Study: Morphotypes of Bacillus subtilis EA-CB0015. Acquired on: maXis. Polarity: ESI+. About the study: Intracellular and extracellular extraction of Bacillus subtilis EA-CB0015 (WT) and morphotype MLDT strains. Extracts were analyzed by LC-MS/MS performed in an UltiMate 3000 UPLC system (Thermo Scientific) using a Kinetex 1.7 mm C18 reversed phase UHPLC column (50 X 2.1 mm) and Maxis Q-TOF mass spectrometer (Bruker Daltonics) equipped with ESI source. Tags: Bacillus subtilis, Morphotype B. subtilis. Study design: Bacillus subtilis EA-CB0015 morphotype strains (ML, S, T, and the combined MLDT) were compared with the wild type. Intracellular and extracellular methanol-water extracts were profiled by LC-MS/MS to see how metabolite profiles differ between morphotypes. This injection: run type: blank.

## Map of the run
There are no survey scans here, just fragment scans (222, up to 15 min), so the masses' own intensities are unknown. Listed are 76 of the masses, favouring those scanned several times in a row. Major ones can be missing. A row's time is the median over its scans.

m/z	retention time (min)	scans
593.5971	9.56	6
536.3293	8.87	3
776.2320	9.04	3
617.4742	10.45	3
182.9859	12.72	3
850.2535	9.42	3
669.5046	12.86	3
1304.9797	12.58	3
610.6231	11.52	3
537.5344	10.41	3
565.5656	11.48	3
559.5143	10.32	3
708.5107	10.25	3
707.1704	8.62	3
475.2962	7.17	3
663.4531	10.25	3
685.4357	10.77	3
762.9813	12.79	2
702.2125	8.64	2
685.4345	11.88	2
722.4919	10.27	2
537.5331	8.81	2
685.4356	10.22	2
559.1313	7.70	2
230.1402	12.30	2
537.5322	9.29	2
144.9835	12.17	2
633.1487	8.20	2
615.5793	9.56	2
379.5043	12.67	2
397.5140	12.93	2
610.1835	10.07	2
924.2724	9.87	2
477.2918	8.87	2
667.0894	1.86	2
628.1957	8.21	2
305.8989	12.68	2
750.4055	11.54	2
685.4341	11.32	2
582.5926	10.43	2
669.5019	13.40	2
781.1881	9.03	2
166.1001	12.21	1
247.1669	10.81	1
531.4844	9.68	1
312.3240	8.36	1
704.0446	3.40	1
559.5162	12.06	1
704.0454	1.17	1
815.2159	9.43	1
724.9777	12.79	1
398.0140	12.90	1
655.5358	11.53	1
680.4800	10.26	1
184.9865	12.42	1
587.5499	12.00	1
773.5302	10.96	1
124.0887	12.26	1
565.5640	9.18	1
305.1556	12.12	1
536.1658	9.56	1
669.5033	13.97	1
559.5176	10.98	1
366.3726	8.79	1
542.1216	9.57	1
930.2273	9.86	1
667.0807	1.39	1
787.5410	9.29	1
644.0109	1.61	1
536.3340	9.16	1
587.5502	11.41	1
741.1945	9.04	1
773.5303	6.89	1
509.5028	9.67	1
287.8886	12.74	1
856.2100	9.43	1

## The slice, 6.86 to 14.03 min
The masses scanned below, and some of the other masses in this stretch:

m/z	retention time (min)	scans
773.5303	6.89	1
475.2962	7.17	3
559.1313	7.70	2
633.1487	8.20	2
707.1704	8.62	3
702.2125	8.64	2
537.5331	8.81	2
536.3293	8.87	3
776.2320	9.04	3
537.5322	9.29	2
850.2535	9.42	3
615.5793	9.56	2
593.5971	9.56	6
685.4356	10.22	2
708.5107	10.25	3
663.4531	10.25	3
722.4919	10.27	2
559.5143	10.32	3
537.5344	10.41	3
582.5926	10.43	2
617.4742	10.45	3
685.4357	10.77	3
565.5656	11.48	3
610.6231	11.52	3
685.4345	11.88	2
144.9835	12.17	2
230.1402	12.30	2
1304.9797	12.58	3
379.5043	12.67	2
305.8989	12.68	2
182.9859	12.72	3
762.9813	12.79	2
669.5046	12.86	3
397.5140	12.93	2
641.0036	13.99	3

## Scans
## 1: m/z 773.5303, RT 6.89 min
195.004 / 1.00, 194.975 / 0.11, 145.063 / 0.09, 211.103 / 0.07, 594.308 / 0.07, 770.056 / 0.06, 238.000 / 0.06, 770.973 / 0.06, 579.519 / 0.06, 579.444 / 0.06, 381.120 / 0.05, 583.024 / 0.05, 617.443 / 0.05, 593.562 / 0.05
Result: Likely formula C40H79O10P ([M+Na]+, ion C40H79NaO10P+). Estimated probability 0.77.
Fragment ions: 195.004: C3H9NaO6P+

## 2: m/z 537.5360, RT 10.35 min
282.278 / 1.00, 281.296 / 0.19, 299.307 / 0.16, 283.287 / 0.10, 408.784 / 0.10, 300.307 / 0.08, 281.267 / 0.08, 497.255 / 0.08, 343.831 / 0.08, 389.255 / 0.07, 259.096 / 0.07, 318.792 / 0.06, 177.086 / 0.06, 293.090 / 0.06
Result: Best ion formula, uncertain: C34H69N2O2+. Estimated probability 0.58.
Ranked candidates for C34H68N2O2 [M+H]+: 31% N-[2-(hexadecanoylamino)ethyl]hexadecanamide, CCCCCCCCCCCCCCCC(=O)NCCNC(=O)CCCCCCCCCCCCCCC; 69% something else
Fragment ions: 299.307: C18H39N2O+; 282.278: C18H36NO+; 281.296: C18H37N2+

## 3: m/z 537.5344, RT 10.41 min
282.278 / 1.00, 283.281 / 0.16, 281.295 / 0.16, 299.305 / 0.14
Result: Tentatively N-[2-(hexadecanoylamino)ethyl]hexadecanamide, CCCCCCCCCCCCCCCC(=O)NCCNC(=O)CCCCCCCCCCCCCCC or a related isomer (C34H68N2O2, [M+H]+). Estimated probability 0.68.
Fragment ions: 299.305: C18H39N2O+; 282.278: C18H36NO+; 281.295: C18H37N2+

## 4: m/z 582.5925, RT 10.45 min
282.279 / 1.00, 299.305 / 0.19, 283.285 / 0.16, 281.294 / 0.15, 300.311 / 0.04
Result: [M+NH4]+ of C36H72N2O2; probably N-[2-(hexadecanoylamino)ethyl]octadecanamide, CCCCCCCCCCCCCCCCCC(=O)NCCNC(=O)CCCCCCCCCCCCCCC or a near isomer. Estimated probability 0.71.
Fragment ions: 299.305: C18H39N2O+; 282.279: C18H36NO+; 281.294: C18H37N2+

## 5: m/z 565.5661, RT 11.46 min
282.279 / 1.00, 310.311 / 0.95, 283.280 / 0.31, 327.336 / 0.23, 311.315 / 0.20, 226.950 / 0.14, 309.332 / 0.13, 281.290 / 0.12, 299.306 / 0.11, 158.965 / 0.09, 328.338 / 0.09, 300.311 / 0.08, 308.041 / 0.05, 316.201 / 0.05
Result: [M+H]+ of C36H72N2O2; probably N-[2-(hexadecanoylamino)ethyl]octadecanamide, CCCCCCCCCCCCCCCCCC(=O)NCCNC(=O)CCCCCCCCCCCCCCC or a near isomer. A better scan would help confirm this. Estimated probability 0.74.
Fragment ions: 327.336: C20H43N2O+; 310.311: C20H40NO+; 299.306: C18H39N2O+; 282.279: C18H36NO+

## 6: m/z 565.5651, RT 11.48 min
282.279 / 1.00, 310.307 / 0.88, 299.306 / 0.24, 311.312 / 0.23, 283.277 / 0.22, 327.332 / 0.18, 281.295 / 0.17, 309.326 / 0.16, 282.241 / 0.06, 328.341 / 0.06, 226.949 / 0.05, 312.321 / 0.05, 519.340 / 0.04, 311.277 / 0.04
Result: [M+H]+ of C36H72N2O2; probably N-[2-(hexadecanoylamino)ethyl]octadecanamide, CCCCCCCCCCCCCCCCCC(=O)NCCNC(=O)CCCCCCCCCCCCCCC or a near isomer. Estimated probability 0.72.
Fragment ions: 309.326: C20H41N2+; 299.306: C18H39N2O+; 283.277: C17H35N2O+; 282.279: C18H36NO+; 282.241: C17H32NO2+; 281.295: C18H37N2+

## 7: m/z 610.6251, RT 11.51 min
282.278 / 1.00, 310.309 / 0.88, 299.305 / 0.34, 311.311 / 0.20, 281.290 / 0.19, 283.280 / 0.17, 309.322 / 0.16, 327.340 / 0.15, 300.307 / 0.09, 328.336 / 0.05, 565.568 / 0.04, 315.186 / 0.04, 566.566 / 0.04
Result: Candidate ion formulas, none certain: C38H80N3O2+, score 0.26.

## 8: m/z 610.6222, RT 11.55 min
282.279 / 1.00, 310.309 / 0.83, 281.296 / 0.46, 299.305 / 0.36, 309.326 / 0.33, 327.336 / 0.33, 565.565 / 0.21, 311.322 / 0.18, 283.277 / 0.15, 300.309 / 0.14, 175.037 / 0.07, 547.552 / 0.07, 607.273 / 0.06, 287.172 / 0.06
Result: Neutral losses: C2H7N to 565.565. Candidate ion formulas, none certain: C38H80N3O2+, score 0.40.

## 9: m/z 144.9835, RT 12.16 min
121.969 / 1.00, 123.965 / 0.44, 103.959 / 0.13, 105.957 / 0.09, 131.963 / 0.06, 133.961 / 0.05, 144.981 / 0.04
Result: Reads as inorganic or metal-containing ion. Estimated probability 0.80.

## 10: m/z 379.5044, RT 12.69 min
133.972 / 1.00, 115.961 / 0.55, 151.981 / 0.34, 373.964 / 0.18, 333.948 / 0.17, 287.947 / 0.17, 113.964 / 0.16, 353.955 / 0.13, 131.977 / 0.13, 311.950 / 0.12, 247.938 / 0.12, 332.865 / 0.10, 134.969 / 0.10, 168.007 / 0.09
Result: Reads as inorganic or metal-containing ion. A better scan would help confirm this. Estimated probability 0.78.

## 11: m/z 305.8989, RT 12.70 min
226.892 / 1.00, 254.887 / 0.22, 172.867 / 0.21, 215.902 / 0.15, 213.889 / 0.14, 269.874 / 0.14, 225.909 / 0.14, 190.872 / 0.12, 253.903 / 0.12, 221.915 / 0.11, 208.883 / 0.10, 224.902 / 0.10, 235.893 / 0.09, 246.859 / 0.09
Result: Reads as inorganic or metal-containing ion. A better scan would help confirm this. Estimated probability 0.78.

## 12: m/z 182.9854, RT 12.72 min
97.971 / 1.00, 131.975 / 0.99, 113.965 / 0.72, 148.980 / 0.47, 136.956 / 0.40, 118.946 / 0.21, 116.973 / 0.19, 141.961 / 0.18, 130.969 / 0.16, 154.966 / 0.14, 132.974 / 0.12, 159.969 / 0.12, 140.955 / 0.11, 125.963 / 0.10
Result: Reads as inorganic or metal-containing ion. Estimated probability 0.80.

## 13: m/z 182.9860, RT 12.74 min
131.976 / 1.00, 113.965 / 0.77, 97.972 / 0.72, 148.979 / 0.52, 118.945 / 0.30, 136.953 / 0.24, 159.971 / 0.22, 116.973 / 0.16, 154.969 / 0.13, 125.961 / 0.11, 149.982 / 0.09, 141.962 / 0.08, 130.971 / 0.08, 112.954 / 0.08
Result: Reads as inorganic or metal-containing ion. Estimated probability 0.80.

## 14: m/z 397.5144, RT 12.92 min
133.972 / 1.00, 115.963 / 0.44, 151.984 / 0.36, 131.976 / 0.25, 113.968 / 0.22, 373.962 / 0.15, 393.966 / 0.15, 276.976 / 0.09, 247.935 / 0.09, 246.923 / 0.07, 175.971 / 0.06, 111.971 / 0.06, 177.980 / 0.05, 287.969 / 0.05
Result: Reads as inorganic or metal-containing ion. Estimated probability 0.80.

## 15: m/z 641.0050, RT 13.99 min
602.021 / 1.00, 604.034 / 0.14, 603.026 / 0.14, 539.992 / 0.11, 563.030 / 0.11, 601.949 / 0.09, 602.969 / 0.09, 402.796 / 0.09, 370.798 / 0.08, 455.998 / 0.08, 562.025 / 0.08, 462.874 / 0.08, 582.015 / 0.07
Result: Candidate ion formulas, none certain: C22H20NaO17P2+, score 0.09.

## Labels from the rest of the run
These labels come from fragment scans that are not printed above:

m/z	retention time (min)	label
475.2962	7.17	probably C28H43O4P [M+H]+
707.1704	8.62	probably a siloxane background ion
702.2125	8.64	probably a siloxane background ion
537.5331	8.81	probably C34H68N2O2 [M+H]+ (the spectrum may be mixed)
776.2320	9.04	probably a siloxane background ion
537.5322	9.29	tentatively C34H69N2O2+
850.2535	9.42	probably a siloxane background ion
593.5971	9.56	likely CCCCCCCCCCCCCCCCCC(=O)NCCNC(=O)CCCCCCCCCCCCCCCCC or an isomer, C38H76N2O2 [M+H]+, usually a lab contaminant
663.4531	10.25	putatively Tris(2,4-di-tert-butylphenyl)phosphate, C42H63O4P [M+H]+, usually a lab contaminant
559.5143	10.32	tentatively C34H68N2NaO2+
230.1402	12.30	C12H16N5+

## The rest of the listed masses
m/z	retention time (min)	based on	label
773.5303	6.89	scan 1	probably C40H79O10P [M+Na]+
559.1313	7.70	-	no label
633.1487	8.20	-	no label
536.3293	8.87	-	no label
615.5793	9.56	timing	probably [M+Na]+ of the molecule that gives 593.5971 (C38H76N2O2), usually a lab contaminant
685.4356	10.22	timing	probably [M+Na]+ of the molecule that gives 663.4531 (putatively Tris(2,4-di-tert-butylphenyl)phosphate), usually a lab contaminant
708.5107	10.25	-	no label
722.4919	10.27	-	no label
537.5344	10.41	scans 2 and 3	tentatively N-[2-(hexadecanoylamino)ethyl]hexadecanamide or an isomer, C34H68N2O2 [M+H]+, usually a lab contaminant
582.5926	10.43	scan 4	likely N-[2-(hexadecanoylamino)ethyl]octadecanamide or an isomer, C36H72N2O2 [M+NH4]+, usually a lab contaminant
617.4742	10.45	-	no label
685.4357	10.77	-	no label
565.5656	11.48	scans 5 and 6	likely N-[2-(hexadecanoylamino)ethyl]octadecanamide or an isomer, C36H72N2O2 [M+H]+, usually a lab contaminant
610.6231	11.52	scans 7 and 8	no label
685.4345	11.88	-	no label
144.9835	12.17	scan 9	probably an inorganic or metal-containing ion
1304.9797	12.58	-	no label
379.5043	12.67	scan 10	probably an inorganic or metal-containing ion
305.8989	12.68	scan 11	probably an inorganic or metal-containing ion
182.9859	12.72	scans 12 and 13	probably an inorganic or metal-containing ion
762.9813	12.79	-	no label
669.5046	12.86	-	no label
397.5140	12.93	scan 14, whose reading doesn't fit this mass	no label
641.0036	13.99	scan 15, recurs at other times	no label (perhaps background, or a peak's tail)

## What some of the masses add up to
- At 9.56 min, 2 masses probably come from one molecule, likely CCCCCCCCCCCCCCCCCC(=O)NCCNC(=O)CCCCCCCCCCCCCCCCC or an isomer (C38H76N2O2), usually a lab contaminant: 593.5971 [M+H]+ and 615.5793 [M+Na]+.
- At 10.25 min, 2 masses probably come from one molecule, putatively Tris(2,4-di-tert-butylphenyl)phosphate (C42H63O4P), usually a lab contaminant: 663.4531 [M+H]+ and 685.4356 [M+Na]+.